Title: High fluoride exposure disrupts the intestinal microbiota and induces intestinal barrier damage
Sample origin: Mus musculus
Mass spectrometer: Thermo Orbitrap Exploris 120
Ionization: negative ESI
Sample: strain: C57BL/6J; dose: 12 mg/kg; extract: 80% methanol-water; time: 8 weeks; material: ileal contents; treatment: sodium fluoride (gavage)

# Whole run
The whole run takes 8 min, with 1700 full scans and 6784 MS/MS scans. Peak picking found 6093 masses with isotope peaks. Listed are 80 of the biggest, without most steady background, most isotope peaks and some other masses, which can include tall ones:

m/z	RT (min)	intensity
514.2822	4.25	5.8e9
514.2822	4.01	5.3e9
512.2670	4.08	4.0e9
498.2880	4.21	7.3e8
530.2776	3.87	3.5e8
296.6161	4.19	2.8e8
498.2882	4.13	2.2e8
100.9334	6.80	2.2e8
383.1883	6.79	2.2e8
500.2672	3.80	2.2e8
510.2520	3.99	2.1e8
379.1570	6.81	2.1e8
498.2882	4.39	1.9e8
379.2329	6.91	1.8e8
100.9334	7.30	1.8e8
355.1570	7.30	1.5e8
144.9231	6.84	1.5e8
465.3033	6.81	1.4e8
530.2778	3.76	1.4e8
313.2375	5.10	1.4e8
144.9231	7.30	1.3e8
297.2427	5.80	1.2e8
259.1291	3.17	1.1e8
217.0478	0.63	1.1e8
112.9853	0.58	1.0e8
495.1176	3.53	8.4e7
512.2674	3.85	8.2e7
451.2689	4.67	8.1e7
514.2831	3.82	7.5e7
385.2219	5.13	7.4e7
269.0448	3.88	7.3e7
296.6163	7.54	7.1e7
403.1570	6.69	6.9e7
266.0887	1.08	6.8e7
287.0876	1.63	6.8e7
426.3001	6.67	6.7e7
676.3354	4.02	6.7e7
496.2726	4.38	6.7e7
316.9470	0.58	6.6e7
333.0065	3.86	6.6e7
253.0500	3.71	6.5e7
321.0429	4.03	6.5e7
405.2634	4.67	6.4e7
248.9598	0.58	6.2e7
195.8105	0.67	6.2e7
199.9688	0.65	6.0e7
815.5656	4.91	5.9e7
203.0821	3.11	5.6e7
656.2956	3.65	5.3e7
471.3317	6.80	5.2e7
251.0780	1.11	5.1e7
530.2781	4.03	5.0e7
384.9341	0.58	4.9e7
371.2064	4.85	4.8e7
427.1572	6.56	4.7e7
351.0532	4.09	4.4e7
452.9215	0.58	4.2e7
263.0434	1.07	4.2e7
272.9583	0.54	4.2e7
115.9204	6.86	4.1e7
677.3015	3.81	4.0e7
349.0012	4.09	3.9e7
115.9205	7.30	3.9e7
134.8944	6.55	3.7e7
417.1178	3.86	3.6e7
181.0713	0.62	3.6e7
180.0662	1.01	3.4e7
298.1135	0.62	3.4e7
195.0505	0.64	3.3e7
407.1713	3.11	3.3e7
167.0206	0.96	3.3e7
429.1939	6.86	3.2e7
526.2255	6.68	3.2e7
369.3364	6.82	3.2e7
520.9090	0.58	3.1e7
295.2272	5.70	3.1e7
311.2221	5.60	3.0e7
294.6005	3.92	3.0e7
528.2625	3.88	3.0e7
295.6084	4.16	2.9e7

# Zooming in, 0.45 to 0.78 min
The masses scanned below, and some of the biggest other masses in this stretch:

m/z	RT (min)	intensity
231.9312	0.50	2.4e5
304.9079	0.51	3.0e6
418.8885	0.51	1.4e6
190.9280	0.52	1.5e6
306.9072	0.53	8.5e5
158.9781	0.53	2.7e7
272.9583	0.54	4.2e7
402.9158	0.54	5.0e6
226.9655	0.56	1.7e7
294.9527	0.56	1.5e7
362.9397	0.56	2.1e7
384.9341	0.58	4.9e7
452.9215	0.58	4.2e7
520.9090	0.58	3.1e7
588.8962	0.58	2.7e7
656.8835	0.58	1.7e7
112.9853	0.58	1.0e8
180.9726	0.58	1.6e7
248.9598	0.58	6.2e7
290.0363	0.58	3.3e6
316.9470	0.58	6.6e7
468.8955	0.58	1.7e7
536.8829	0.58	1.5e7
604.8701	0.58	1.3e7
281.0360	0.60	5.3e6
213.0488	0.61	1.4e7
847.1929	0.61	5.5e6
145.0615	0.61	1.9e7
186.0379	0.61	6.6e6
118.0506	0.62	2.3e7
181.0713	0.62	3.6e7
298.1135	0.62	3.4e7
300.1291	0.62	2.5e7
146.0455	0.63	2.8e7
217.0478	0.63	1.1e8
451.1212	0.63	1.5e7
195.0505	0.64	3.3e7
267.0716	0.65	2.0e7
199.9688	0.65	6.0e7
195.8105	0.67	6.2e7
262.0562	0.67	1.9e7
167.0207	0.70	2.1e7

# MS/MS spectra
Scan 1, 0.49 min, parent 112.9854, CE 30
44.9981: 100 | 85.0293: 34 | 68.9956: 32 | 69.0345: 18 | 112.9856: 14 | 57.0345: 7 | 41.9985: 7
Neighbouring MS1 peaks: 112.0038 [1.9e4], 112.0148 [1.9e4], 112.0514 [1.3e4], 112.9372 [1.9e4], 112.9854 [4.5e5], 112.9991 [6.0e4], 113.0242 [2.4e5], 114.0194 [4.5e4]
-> Likely formula C2HF3O2 ([M-H]-, ion C2F3O2-). Much of the strong signal is not assigned to this ion.

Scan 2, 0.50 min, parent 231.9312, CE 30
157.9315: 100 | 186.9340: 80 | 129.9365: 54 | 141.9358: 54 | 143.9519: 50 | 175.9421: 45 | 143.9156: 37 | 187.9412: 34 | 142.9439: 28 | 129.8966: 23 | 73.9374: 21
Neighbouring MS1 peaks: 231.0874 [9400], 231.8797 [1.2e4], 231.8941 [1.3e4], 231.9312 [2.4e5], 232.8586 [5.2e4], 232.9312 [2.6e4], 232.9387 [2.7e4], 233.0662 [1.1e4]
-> Likely inorganic or metal-containing ion.

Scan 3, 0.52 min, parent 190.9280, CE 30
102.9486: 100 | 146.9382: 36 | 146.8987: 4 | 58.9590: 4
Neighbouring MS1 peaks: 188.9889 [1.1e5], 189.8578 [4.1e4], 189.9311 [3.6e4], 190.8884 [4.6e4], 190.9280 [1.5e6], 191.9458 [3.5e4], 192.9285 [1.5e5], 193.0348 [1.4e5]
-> Likely inorganic or metal-containing ion.

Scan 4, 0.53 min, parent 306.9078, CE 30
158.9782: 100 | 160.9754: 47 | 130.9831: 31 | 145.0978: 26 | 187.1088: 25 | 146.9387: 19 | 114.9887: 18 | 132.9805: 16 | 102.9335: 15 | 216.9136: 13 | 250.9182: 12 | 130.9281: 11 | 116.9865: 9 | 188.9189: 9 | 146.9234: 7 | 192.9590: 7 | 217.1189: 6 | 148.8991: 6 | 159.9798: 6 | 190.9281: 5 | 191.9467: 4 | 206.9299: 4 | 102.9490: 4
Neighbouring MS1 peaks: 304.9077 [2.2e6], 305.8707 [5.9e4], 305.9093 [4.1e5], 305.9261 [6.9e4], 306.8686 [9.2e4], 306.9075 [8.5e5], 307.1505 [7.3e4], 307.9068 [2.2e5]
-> Likely inorganic or metal-containing ion.

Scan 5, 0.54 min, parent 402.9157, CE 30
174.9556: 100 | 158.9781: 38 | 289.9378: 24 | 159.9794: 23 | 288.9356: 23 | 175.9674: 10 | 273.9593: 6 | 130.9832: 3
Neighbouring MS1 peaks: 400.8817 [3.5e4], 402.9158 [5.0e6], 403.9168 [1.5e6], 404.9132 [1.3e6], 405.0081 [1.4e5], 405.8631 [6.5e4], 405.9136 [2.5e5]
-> Likely inorganic or metal-containing ion.

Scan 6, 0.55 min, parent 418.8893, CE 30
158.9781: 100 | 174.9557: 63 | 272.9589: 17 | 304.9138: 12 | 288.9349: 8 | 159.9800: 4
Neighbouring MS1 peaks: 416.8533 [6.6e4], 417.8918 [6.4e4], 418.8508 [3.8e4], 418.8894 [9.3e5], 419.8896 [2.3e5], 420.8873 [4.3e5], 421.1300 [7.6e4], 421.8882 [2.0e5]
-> Likely inorganic or metal-containing ion.

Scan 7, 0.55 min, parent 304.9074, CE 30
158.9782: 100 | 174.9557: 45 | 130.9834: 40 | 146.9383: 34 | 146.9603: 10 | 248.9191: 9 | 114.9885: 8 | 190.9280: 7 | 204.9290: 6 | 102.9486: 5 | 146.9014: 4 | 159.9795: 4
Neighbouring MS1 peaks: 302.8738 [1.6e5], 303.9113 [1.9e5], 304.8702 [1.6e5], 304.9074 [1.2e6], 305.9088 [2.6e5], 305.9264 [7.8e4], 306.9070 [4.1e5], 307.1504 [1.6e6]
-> Likely inorganic or metal-containing ion.

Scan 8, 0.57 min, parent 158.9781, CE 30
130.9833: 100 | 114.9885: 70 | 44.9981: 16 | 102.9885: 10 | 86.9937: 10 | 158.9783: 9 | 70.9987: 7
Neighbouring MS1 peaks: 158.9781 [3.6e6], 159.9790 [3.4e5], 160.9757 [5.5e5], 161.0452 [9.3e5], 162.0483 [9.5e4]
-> Reads as magnesium adduct ion (MgC3H3O6-).

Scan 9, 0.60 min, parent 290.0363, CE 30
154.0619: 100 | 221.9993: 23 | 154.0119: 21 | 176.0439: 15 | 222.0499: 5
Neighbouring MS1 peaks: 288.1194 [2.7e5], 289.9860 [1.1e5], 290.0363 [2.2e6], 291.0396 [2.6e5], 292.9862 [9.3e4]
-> Ranked ion formulas (unconfirmed): C9H13N3O4PS-, score 0.17.

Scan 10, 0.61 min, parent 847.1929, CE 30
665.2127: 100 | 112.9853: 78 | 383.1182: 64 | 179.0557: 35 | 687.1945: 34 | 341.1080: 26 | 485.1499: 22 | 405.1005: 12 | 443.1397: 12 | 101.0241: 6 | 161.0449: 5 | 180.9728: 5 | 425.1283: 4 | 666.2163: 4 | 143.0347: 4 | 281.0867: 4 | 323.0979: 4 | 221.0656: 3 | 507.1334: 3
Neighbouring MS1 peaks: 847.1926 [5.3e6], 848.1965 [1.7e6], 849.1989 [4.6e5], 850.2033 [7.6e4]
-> Unknown.

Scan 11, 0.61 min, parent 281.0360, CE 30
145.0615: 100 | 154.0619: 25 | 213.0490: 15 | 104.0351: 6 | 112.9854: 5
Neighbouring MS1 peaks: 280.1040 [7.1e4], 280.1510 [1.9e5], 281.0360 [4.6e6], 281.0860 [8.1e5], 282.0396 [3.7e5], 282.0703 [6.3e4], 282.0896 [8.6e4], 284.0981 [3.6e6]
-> Ranked ion formulas (unconfirmed): C8H14N2O5PS-, score 0.10.

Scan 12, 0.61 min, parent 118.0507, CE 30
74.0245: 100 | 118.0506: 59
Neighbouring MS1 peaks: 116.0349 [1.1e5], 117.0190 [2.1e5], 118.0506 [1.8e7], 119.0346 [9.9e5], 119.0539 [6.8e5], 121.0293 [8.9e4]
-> [M-H]- of C4H9NO3, probably threonine, CC(O)C(N)C(=O)O. Likely class: Carboxylic acids and derivatives.
Fragment ions:
74.0245 C2H4NO2- glycinate
118.0506 C4H8NO3- (precursor)
Chance of each structure for C4H9NO3 [M-H]-:
threonine, CC(O)C(N)C(=O)O 0.80
1-amino-1,3-dihydroxybutan-2-one, CC(O)C(=O)C(N)O 0.04
not listed 0.16

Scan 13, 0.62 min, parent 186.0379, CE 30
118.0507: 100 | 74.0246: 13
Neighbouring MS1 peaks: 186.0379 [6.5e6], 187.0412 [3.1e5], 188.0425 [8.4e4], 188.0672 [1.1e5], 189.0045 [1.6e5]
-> Elutes with scan 12, and together they fit one molecule, C4H9NO3, as [M-H]- there and [M-H+HCOONa]- here. Tentatively threonine, CC(O)C(N)C(=O)O (C4H9NO3, [M-H+HCOONa]-). Likely class: Carboxylic acids and derivatives. Another ion of the same compound would help confirm this.
Fragment ions:
74.0246 C2H4NO2-
118.0507 C4H8NO3- (loss of CHNaO2)

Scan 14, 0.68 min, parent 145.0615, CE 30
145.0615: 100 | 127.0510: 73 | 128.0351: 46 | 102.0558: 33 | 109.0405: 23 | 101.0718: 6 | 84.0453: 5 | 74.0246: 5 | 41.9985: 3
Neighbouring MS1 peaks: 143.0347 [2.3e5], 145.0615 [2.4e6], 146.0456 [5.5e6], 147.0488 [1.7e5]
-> Neutral formula C5H10N2O3 ([M-H]-); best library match Glutamine, SMILES NC(=O)CCC(N)C(=O)O. The spectrum does not separate it from Ala-gly (CC(N)C(O)=NCC(=O)O). Compound class: Organic acids and derivatives / Carboxylic acids and derivatives.
Fragment ions:
74.0246 C2H4NO2- (loss of C3H5NO)
84.0453 C4H6NO- (loss of CH3NO2)
101.0718 C4H9N2O- (loss of CO2)
102.0558 C4H8NO2- (loss of HNCO)
109.0405 C5H5N2O- (loss of 2 H2O)
127.0510 C5H7N2O2- (loss of H2O)
128.0351 C5H6NO3- (loss of NH3)
145.0615 C5H9N2O3- (precursor)

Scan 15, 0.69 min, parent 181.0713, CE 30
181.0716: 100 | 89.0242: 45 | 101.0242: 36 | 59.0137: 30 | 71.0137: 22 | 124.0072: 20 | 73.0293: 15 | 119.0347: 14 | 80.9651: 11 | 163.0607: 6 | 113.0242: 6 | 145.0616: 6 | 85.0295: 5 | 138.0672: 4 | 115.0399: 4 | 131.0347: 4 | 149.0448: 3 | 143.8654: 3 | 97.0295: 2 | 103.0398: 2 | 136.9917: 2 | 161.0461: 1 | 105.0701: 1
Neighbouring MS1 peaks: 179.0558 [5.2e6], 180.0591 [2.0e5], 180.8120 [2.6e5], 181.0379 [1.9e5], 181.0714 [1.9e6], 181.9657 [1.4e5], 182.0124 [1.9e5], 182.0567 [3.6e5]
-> Tentative: Mannitol (C6H14O6, [M-H]-), OCC(O)C(O)C(O)C(O)CO, or a close isomer. (Organic oxygen compounds / Organooxygen compounds).
Fragment ions:
59.0137 C2H3O2-
71.0137 C3H3O2-
73.0293 C3H5O2-
85.0295 C4H5O2-
89.0242 C3H5O3- (loss of C3H8O3)
97.0295 C5H5O2-
101.0242 C4H5O3-
113.0242 C5H5O3-
115.0399 C5H7O3-
119.0347 C4H7O4- (loss of C2H6O2)
131.0347 C5H7O4-
149.0448 C5H9O5- (loss of CH4O)
163.0607 C6H11O5- (loss of H2O)
181.0716 C6H13O6- (precursor)

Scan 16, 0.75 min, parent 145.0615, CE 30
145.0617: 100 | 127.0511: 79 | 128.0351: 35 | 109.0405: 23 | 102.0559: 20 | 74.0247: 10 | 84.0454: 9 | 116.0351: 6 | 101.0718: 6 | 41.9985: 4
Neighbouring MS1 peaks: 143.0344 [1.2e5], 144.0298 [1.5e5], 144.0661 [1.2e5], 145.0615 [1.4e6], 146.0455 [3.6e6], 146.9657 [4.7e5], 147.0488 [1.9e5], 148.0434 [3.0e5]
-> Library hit: Glutamine; C5H10N2O3; [M-H]-; NC(=O)CCC(N)C(=O)O. Could also be Ala-gly (CC(N)C(O)=NCC(=O)O). Compound class: Organic acids and derivatives / Carboxylic acids and derivatives.
Fragment ions:
74.0247 C2H4NO2- (loss of C3H5NO)
84.0454 C4H6NO- (loss of CH3NO2)
101.0718 C4H9N2O- (loss of CO2)
102.0559 C4H8NO2- (loss of HNCO)
109.0405 C5H5N2O- (loss of 2 H2O)
116.0351 C4H6NO3- (loss of CH3N)
127.0511 C5H7N2O2- (loss of H2O)
128.0351 C5H6NO3- (loss of NH3)
145.0617 C5H9N2O3- (precursor)

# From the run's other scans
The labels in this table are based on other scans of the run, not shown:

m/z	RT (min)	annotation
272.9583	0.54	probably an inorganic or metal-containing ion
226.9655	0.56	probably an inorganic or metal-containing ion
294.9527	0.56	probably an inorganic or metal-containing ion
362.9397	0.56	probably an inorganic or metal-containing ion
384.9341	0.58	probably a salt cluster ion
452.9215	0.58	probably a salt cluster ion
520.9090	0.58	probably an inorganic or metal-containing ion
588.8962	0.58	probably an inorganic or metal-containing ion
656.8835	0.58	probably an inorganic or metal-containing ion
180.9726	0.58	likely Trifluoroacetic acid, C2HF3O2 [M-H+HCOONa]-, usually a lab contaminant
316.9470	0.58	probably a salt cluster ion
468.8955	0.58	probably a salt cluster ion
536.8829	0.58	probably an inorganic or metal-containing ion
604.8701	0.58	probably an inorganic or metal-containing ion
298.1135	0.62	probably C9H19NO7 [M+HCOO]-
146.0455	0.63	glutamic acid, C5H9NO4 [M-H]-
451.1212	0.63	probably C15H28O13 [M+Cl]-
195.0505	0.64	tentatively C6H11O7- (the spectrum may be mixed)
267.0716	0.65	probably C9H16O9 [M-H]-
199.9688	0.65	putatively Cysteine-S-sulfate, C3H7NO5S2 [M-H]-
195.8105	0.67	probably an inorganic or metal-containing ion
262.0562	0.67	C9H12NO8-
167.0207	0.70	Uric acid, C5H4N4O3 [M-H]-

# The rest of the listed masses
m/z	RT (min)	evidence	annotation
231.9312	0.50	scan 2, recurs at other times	probably an inorganic or metal-containing ion (perhaps background, or a peak's tail)
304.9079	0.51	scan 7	probably an inorganic or metal-containing ion
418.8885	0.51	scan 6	probably an inorganic or metal-containing ion
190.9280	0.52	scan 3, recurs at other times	probably an inorganic or metal-containing ion (perhaps background, or a peak's tail)
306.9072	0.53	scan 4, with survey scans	probably an isotope peak of 304.9079
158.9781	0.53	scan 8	probably a magnesium adduct ion
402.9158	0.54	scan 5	probably an inorganic or metal-containing ion
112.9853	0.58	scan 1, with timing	probably [M-H]- of the molecule that gives 180.9726 (likely Trifluoroacetic acid), usually a lab contaminant
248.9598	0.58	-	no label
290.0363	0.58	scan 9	no label
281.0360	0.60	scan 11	no label
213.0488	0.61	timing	probably [M-H+HCOONa]- of the molecule that gives 145.0615 (putatively Glutamine or an isomer)
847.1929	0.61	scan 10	no label
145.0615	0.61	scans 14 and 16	putatively Glutamine or an isomer, C5H10N2O3 [M-H]-
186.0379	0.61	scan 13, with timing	probably [M-H+HCOONa]- of the molecule that gives 118.0506 (likely threonine)
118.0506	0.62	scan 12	likely threonine, C4H9NO3 [M-H]-
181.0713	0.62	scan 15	tentatively Mannitol or an isomer, C6H14O6 [M-H]-
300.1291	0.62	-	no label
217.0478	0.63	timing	probably [M+Cl]- of the molecule that gives 181.0713 (tentatively Mannitol or an isomer)

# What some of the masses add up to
- At 0.58 min, 2 masses probably come from one molecule, likely Trifluoroacetic acid (C2HF3O2), usually a lab contaminant: 180.9726 [M-H+HCOONa]- and 112.9853 [M-H]-.
- At 0.61 min, 2 masses probably come from one molecule, putatively Glutamine or an isomer (C5H10N2O3): 145.0615 [M-H]- and 213.0488 [M-H+HCOONa]-.
- At 0.62 min, 2 masses probably come from one molecule, likely threonine (C4H9NO3): 118.0506 [M-H]- and 186.0379 [M-H+HCOONa]-.
- At 0.62 min, 2 masses probably come from one molecule, tentatively Mannitol or an isomer (C6H14O6): 181.0713 [M-H]- and 217.0478 [M+Cl]-.